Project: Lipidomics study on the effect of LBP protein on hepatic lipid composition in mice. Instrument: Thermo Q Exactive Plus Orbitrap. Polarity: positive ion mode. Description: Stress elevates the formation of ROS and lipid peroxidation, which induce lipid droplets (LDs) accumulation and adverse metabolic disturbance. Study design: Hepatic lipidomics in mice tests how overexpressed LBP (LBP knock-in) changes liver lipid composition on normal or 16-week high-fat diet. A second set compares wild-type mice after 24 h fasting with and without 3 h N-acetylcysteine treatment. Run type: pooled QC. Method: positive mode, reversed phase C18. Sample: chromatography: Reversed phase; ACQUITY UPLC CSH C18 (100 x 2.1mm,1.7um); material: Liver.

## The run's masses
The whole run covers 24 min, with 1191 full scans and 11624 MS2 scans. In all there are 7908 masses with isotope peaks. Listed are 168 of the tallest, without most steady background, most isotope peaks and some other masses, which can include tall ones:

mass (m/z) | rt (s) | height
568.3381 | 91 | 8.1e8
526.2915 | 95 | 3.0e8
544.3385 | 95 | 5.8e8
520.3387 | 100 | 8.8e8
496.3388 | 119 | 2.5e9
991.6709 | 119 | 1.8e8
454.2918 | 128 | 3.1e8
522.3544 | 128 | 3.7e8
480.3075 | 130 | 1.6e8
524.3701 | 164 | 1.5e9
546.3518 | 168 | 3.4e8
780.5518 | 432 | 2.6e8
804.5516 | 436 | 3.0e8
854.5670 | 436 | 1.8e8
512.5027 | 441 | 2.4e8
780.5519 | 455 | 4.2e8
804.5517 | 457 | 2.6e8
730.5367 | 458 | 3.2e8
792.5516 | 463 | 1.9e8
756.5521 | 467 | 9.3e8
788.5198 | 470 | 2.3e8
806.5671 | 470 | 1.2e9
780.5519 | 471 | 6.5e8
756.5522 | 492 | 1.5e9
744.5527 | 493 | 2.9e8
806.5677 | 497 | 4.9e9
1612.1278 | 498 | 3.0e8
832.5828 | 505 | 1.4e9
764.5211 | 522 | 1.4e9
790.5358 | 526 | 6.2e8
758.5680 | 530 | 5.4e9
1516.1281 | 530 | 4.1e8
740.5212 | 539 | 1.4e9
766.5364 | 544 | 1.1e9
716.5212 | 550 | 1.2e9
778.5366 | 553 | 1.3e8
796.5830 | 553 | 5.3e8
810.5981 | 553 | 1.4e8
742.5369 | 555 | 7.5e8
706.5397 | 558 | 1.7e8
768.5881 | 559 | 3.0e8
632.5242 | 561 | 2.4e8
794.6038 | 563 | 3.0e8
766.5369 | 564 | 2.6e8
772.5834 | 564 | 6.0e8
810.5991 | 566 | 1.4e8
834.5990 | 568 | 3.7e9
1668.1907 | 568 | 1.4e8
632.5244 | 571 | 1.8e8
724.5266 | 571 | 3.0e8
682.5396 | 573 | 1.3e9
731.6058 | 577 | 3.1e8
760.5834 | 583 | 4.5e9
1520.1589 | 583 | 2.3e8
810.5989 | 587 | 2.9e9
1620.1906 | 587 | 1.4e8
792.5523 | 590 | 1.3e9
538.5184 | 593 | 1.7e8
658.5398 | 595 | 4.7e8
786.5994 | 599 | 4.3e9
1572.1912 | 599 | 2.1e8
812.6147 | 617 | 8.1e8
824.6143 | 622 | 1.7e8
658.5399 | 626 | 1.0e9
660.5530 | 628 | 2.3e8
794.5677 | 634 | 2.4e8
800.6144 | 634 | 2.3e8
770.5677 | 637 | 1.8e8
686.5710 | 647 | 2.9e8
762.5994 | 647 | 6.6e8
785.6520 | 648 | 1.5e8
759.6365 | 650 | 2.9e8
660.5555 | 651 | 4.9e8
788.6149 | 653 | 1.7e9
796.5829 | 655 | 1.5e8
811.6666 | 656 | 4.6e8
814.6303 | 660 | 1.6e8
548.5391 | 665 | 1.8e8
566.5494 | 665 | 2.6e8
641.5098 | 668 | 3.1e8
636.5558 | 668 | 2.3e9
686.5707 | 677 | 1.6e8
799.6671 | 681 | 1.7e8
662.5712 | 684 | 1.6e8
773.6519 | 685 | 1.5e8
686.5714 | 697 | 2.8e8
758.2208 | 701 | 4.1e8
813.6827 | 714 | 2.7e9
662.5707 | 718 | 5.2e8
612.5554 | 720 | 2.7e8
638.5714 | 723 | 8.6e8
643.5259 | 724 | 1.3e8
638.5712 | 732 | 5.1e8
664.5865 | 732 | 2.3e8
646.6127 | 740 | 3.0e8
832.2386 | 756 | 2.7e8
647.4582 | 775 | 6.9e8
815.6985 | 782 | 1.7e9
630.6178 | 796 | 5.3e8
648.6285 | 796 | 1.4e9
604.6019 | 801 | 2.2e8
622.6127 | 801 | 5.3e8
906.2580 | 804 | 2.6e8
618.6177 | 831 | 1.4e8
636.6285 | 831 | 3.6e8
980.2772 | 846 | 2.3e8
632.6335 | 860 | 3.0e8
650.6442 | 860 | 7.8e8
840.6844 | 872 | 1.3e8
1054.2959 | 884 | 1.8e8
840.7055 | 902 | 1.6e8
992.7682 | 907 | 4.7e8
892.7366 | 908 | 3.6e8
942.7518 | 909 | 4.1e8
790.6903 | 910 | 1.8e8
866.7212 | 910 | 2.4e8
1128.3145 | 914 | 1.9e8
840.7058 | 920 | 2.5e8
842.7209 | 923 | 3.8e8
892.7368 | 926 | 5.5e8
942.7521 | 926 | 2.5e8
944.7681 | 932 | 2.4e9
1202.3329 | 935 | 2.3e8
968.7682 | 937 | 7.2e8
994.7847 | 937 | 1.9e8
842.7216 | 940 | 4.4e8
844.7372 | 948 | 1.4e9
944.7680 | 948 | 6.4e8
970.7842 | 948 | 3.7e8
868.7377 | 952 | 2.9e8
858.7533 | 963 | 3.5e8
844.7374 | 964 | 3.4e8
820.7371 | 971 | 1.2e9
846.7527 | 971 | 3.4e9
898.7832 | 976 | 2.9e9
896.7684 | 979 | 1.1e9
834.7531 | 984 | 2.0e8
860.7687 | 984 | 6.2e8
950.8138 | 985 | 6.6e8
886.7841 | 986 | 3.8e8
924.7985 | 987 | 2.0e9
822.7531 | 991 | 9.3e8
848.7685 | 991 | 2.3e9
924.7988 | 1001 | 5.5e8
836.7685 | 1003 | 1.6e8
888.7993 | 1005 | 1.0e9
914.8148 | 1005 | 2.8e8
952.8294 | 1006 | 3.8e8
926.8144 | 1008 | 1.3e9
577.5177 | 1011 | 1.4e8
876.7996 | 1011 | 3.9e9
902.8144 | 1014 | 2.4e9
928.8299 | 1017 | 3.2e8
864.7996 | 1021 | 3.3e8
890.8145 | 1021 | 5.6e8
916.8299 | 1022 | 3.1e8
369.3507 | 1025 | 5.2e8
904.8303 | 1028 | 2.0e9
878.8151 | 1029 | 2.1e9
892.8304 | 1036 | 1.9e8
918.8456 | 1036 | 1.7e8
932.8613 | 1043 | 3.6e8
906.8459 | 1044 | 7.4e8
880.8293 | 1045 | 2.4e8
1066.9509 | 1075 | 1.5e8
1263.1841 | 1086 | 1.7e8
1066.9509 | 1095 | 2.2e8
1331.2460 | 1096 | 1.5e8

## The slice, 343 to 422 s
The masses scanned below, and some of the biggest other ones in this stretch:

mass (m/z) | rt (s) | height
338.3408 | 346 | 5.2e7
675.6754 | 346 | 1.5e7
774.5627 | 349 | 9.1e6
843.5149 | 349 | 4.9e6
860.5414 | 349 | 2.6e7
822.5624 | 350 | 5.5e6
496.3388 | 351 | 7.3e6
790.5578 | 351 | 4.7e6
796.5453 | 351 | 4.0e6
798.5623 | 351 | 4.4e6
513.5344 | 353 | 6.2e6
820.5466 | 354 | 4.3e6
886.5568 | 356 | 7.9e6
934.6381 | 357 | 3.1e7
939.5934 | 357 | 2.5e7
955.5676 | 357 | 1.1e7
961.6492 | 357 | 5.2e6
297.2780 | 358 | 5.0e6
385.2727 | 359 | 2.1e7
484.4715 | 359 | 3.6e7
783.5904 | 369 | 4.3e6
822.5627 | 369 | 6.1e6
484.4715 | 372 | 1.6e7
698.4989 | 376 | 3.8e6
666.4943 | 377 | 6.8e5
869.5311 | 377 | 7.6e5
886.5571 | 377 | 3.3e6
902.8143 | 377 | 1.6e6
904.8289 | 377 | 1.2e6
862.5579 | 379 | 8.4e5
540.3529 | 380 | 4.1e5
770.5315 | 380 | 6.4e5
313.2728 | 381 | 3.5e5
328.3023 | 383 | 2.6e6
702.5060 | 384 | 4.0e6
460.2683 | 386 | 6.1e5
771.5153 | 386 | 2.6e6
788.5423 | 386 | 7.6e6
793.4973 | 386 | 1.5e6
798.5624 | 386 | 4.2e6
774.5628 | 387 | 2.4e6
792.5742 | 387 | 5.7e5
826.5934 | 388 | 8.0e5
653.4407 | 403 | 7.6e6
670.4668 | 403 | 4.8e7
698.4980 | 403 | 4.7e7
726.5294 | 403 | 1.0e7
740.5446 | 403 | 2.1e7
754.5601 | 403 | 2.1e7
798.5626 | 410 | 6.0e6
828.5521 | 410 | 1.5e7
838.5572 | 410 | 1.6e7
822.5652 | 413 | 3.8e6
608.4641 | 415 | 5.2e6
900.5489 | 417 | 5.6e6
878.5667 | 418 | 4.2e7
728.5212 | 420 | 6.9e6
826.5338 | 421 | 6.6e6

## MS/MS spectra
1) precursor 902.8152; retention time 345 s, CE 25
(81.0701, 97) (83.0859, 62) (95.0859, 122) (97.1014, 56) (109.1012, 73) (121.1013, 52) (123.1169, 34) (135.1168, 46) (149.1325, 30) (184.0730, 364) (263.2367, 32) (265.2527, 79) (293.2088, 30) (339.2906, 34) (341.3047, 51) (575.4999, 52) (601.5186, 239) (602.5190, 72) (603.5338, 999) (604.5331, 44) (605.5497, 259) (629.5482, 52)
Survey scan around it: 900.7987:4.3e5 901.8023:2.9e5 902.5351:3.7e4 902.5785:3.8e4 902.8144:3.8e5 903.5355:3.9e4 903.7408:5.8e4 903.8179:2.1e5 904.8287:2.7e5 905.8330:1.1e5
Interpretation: [M+NH4]+ of TG 54:3, C57H104O6 (rule-based lipid annotation).
Peak assignments: 81.0701: C6H9+; 83.0859: C6H11+; 95.0859: C7H11+; 97.1014: C7H13+; 109.1012: C8H13+; 121.1013: C9H13+; 135.1168: C10H15+; 265.2527: C18H33O+; 341.3047: C21H41O3+; 601.5186: C39H69O4+; 603.5338: C39H71O4+; 604.5331: C38H70NO4+; 605.5497: C39H73O4+

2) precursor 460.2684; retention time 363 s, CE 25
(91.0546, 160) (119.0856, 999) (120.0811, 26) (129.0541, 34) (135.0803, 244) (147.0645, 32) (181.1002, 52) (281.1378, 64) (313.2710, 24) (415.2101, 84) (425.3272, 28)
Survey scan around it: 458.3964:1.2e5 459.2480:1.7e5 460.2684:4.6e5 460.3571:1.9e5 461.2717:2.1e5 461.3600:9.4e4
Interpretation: Fragments with one fitting formula: 119.0856 C9H11+, 91.0546 C7H7+.

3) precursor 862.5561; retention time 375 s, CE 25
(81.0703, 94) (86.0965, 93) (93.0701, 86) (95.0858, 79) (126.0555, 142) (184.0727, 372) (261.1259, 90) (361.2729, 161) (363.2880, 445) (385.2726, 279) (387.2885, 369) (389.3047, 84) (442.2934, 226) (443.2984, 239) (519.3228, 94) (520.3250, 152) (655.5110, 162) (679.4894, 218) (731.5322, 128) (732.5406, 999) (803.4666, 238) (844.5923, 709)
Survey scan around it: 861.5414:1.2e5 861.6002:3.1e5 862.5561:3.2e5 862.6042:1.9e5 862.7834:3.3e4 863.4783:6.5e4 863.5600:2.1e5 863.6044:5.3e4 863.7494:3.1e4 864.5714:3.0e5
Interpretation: Tentative composition C48H81NO10P+. This scan alone may not settle the call.

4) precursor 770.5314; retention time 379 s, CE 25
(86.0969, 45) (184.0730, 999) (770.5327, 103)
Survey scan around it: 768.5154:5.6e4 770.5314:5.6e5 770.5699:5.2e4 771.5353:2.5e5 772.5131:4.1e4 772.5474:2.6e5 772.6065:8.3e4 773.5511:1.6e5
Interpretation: Probably PC 34:4;O, C42H76NO9P, as [M+H]+.
Peak assignments: 86.0969: C5H12N+; 184.0730: C5H15NO4P+; 770.5327: C42H77NO9P+ (precursor)

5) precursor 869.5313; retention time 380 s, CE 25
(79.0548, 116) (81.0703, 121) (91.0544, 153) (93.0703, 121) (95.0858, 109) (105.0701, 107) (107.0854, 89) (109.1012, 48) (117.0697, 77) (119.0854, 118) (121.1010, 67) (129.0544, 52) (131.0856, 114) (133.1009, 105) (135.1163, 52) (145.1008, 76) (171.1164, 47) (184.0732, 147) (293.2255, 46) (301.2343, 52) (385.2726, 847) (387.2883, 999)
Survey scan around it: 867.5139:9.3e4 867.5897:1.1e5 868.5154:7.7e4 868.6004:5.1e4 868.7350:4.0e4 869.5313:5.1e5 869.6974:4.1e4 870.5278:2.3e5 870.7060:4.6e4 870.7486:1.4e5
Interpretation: Tentative composition C50H78O10P+.
Peak assignments: 79.0548: C6H7+; 81.0703: C6H9+; 91.0544: C7H7+; 93.0703: C7H9+; 95.0858: C7H11+; 105.0701: C8H9+; 107.0854: C8H11+; 109.1012: C8H13+; 117.0697: C9H9+; 119.0854: C9H11+; 121.1010: C9H13+; 129.0544: C6H9O3+; 131.0856: C10H11+; 133.1009: C10H13+; 135.1163: C10H15+; 145.1008: C11H13+; 171.1164: C13H15+; 293.2255: C15H34O3P+; 385.2726: C18H42O6P+

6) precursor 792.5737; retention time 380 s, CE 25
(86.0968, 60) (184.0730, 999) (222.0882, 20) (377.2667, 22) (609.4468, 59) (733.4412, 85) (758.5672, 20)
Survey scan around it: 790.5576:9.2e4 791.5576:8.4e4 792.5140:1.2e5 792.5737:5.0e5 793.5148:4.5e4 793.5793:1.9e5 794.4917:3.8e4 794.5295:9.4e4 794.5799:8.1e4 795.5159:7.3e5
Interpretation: Tentative composition C42H83NO10P+. This ion alone may not settle the call.
Peak assignments: 86.0968: C5H12N+; 184.0730: C5H15NO4P+

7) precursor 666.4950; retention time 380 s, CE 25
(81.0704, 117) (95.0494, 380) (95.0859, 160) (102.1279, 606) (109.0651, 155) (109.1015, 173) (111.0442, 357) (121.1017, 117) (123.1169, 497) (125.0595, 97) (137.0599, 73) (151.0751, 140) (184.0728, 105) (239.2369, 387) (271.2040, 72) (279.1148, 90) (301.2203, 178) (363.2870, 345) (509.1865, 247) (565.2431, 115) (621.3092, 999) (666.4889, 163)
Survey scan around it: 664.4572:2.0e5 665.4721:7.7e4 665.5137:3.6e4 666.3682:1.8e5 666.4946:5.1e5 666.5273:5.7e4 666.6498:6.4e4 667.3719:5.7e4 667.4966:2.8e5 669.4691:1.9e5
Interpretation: Fragments with one fitting formula: 123.1169 C9H15+, 121.1017 C9H13+, 111.0442 C6H7O2+, 109.1015 C8H13+, 109.0651 C7H9O+, 102.1279 C6H16N+, 95.0859 C7H11+, 95.0494 C6H7O+, 81.0704 C6H9+.

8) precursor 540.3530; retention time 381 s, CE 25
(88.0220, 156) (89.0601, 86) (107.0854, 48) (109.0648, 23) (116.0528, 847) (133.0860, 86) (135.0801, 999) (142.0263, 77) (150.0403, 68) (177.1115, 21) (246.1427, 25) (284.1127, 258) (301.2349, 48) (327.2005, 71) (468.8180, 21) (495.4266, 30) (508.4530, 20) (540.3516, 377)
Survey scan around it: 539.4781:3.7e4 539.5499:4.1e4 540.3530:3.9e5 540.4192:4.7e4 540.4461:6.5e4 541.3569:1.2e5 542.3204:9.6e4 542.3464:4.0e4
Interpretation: Fragments with one fitting formula: 133.0860 C6H13O3+, 89.0601 C4H9O2+.

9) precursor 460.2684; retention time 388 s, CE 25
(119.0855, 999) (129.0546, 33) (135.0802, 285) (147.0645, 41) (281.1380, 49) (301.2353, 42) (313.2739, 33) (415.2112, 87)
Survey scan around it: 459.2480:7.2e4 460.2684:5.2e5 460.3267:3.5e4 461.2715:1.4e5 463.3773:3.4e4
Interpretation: Candidate ion formulas, none certain: C26H38NO6+ 0.84. Assuming C26H38NO6+: assigned product ions: 415.2112 C24H31O6+, 281.1380 C15H21O5+, 135.0802 C9H11O+, 119.0855 C9H11+.

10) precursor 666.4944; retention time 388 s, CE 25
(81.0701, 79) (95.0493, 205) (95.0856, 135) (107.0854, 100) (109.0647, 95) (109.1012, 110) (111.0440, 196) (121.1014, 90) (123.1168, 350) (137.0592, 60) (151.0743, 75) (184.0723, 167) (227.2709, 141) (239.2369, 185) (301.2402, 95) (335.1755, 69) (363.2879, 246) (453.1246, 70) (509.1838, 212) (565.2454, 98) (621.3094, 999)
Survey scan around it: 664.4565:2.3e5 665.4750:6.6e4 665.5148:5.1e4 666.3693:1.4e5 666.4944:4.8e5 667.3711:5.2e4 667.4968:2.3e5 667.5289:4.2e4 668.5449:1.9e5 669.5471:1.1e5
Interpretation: Fragments with one fitting formula: 123.1168 C9H15+, 121.1014 C9H13+, 109.1012 C8H13+, 107.0854 C8H11+, 95.0856 C7H11+, 95.0493 C6H7O+, 81.0701 C6H9+.

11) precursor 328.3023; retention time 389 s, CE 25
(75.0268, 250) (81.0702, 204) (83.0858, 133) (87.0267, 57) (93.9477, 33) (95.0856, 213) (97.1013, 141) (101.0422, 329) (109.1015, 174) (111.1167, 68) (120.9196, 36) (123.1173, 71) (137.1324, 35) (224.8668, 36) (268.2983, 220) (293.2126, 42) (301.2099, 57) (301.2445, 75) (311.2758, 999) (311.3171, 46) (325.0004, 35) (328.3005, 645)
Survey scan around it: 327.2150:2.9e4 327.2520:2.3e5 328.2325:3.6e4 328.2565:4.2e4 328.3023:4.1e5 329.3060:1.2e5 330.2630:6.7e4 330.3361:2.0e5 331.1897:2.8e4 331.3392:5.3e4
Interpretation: Fragments with one fitting formula: 123.1173 C9H15+, 111.1167 C8H15+, 109.1015 C8H13+, 97.1013 C7H13+, 95.0856 C7H11+, 83.0858 C6H11+, 81.0702 C6H9+.

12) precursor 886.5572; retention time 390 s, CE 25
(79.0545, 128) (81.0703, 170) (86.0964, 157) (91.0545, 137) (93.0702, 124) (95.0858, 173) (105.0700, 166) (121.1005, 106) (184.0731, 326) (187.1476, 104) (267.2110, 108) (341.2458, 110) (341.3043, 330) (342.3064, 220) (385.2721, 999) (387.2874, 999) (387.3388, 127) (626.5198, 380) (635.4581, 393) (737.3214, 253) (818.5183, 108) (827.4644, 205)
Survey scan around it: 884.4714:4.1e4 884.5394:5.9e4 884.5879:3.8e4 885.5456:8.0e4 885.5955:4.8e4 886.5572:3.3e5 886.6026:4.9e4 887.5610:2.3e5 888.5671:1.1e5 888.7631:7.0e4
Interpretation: Composition C50H81NO10P+; not identified further.
Peak assignments: 79.0545: C6H7+; 81.0703: C6H9+; 86.0964: C5H12N+; 91.0545: C7H7+; 93.0702: C7H9+; 95.0858: C7H11+; 105.0700: C8H9+; 121.1005: C9H13+; 184.0731: C5H15NO4P+; 187.1476: C14H19+; 267.2110: C20H27+; 341.2458: C16H38O5P+; 341.3043: C21H41O3+; 385.2721: C18H42O6P+; 635.4581: C41H64O3P+

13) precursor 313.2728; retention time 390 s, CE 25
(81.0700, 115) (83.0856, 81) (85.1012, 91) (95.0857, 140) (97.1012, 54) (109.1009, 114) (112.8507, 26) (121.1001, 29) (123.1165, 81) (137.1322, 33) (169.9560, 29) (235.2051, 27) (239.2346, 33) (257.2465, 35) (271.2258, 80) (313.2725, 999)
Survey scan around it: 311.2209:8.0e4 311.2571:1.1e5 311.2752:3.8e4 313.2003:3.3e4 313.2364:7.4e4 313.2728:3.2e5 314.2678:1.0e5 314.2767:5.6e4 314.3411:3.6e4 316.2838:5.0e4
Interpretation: Candidate ion formulas, none certain: C19H37O3+ 0.90. Assuming C19H37O3+: fragments: 235.2051 C16H27O+, 137.1322 C10H17+, 123.1165 C9H15+, 109.1009 C8H13+, 97.1012 C7H13+, 95.0857 C7H11+, 85.1012 C6H13+, 83.0856 C6H11+, 81.0700 C6H9+. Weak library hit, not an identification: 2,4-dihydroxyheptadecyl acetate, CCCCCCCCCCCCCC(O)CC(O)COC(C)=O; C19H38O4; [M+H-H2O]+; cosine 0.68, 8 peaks.

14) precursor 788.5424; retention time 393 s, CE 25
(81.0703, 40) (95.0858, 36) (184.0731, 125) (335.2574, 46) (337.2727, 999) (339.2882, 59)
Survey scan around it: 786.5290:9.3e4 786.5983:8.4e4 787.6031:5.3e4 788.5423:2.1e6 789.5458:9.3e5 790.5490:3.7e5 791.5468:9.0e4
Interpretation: Composition C42H79NO10P+; not identified further.

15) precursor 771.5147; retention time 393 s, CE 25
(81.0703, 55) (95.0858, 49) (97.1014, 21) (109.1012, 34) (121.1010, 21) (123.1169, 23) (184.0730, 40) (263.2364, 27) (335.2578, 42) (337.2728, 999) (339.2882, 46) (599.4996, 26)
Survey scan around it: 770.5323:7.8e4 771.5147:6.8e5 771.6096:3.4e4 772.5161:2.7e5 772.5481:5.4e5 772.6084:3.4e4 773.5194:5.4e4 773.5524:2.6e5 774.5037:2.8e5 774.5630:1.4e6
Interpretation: Comes out with scan 14, and the two masses fit one molecule, C42H75O10P, as [M+NH4]+ there and [M+H]+ here. The ion is then C42H76O10P+.

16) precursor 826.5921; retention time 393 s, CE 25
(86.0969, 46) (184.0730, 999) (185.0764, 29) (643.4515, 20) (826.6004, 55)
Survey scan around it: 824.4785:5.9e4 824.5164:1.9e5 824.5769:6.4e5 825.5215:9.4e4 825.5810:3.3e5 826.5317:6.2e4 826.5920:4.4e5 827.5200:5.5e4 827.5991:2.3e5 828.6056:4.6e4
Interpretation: Probably PC 38:4;O, C46H84NO9P, as [M+H]+.
Peak assignments: 86.0969: C5H12N+; 184.0730: C5H15NO4P+; 826.6004: C46H85NO9P+ (precursor)

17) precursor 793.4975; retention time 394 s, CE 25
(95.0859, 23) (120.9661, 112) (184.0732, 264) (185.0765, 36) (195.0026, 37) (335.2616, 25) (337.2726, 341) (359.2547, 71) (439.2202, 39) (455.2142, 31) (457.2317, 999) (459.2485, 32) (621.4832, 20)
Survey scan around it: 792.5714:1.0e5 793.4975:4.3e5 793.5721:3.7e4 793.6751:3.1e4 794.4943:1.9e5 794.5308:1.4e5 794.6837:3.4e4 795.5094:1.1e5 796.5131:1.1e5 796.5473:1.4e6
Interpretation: Appears at about the same time as scan 14, and the two masses fit one molecule, C42H75O10P, as [M+NH4]+ there and [M+Na]+ here. So this ion is probably C42H75NaO10P+.
Peak assignments: 337.2726: C19H38NaO3+; 457.2317: C21H39NaO7P+

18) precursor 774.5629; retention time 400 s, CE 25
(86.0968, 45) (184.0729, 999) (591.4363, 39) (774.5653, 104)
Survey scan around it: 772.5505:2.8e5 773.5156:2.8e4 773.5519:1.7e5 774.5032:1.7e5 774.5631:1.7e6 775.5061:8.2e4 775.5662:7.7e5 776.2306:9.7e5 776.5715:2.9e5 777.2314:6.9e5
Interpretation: C42H81NO9P+; most likely C42H80NO9P as [M+H]+. No structure assigned.
Peak assignments: 86.0968: C5H12N+; 184.0729: C5H15NO4P+; 774.5653: C42H81NO9P+ (precursor)

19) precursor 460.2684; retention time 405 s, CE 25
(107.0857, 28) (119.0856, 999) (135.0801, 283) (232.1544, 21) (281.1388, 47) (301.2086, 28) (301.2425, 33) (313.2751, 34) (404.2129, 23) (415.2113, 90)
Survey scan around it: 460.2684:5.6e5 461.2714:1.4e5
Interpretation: Candidate ion formulas, none certain: C26H38NO6+ 0.90. Assuming C26H38NO6+: peaks explained: 415.2113 C24H31O6+, 281.1388 C15H21O5+, 135.0801 C9H11O+, 119.0856 C9H11+.

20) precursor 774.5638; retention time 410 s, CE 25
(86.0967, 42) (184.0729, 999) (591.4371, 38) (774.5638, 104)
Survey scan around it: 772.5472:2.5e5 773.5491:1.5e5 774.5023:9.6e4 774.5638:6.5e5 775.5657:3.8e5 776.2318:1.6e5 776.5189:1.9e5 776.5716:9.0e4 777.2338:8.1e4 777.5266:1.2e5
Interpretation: C42H81NO9P+; most likely C42H80NO9P as [M+H]+. No structure assigned.
Peak assignments: 86.0967: C5H12N+; 184.0729: C5H15NO4P+; 774.5638: C42H81NO9P+ (precursor)

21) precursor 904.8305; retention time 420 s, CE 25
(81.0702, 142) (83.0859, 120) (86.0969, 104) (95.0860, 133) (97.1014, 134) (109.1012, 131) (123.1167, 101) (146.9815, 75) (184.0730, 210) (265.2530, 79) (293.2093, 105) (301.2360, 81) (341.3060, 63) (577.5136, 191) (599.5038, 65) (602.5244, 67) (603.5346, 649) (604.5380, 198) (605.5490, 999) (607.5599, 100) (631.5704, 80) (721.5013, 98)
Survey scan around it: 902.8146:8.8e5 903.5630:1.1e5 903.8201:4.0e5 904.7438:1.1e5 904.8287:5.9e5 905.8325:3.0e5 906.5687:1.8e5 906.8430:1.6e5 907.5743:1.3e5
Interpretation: Composition C57H110NO6+; not identified further.
Peak assignments: 81.0702: C6H9+; 83.0859: C6H11+; 95.0860: C7H11+; 97.1014: C7H13+; 109.1012: C8H13+; 123.1167: C9H15+; 265.2530: C18H33O+; 341.3060: C21H41O3+; 603.5346: C39H71O4+; 605.5490: C39H73O4+

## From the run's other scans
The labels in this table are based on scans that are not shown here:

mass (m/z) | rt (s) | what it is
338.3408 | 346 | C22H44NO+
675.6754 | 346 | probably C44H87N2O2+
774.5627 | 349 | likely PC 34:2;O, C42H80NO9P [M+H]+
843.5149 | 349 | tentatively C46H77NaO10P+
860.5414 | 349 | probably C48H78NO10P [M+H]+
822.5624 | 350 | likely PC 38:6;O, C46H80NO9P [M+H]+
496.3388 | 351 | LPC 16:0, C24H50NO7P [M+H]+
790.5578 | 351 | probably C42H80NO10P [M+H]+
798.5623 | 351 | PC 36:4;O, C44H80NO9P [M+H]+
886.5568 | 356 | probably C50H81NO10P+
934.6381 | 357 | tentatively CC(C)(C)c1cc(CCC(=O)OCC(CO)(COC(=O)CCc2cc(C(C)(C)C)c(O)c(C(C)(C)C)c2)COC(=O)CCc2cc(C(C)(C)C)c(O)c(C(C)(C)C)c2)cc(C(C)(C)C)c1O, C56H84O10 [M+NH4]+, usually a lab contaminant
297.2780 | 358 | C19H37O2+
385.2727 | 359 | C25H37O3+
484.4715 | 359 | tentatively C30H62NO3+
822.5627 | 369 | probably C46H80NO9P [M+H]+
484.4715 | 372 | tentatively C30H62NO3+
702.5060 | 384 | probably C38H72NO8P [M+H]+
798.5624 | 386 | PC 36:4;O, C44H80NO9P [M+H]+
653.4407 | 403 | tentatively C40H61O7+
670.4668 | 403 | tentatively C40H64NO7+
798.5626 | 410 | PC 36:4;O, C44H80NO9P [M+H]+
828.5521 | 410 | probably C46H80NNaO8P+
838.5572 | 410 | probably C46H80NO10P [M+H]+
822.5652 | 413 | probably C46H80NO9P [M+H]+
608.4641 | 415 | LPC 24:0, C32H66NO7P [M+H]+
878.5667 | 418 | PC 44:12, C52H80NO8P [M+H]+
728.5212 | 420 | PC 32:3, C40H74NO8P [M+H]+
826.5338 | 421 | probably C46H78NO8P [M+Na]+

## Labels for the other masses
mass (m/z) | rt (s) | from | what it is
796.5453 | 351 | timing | probably [M+Na]+ of the molecule that gives 774.5627 (likely PC 34:2;O)
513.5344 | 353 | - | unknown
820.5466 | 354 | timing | probably [M+Na]+ of the molecule that gives 798.5623 (PC 36:4;O)
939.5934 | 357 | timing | probably [M+Na]+ of the molecule that gives 934.6381 (C56H84O10), usually a lab contaminant
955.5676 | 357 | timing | probably [M+K]+ of the molecule that gives 934.6381 (C56H84O10), usually a lab contaminant
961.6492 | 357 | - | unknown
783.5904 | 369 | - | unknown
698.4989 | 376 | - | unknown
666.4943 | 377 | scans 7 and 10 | unknown
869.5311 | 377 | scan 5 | tentatively C50H78O10P+
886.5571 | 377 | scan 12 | C50H81NO10P+
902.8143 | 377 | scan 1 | TG 54:3, C57H104O6 [M+NH4]+
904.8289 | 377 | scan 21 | C57H110NO6+
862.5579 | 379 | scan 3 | tentatively C48H81NO10P+
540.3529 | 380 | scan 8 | unknown
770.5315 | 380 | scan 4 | likely PC 34:4;O, C42H76NO9P [M+H]+
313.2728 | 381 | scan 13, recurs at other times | unknown (perhaps background, or a peak's tail)
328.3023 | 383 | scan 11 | unknown
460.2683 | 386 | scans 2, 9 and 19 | unknown
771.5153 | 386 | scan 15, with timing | probably [M+H]+ of the molecule that gives 793.4973 (C42H75O10P)
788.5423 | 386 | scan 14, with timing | probably [M+NH4]+ of the molecule that gives 793.4973 (C42H75O10P)
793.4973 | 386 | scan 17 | probably C42H75O10P [M+Na]+
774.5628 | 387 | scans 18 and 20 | probably C42H80NO9P [M+H]+
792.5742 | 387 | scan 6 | tentatively C42H83NO10P+
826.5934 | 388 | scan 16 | likely PC 38:4;O, C46H84NO9P [M+H]+
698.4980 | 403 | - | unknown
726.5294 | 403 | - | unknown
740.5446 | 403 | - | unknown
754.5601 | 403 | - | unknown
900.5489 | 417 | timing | probably [M+Na]+ of the molecule that gives 878.5667 (PC 44:12)

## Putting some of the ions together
- At 349 s, 2 masses probably come from one molecule, likely PC 34:2;O (C42H80NO9P): 774.5627 [M+H]+ and 796.5453 [M+Na]+.
- At 351 s, 2 masses probably come from one molecule, PC 36:4;O (C44H80NO9P): 798.5623 [M+H]+ and 820.5466 [M+Na]+.
- At 357 s, 3 masses probably come from one molecule, tentatively CC(C)(C)c1cc(CCC(=O)OCC(CO)(COC(=O)CCc2cc(C(C)(C)C)c(O)c(C(C)(C)C)c2)COC(=O)CCc2cc(C(C)(C)C)c(O)c(C(C)(C)C)c2)cc(C(C)(C)C)c1O (C56H84O10), usually a lab contaminant: 934.6381 [M+NH4]+, 939.5934 [M+Na]+ and 955.5676 [M+K]+.
- At 386 s, 3 masses probably come from one molecule, C42H75O10P: 793.4973 [M+Na]+, 771.5153 [M+H]+ and 788.5423 [M+NH4]+.
- At 418 s, 2 masses probably come from one molecule, PC 44:12 (C52H80NO8P): 878.5667 [M+H]+ and 900.5489 [M+Na]+.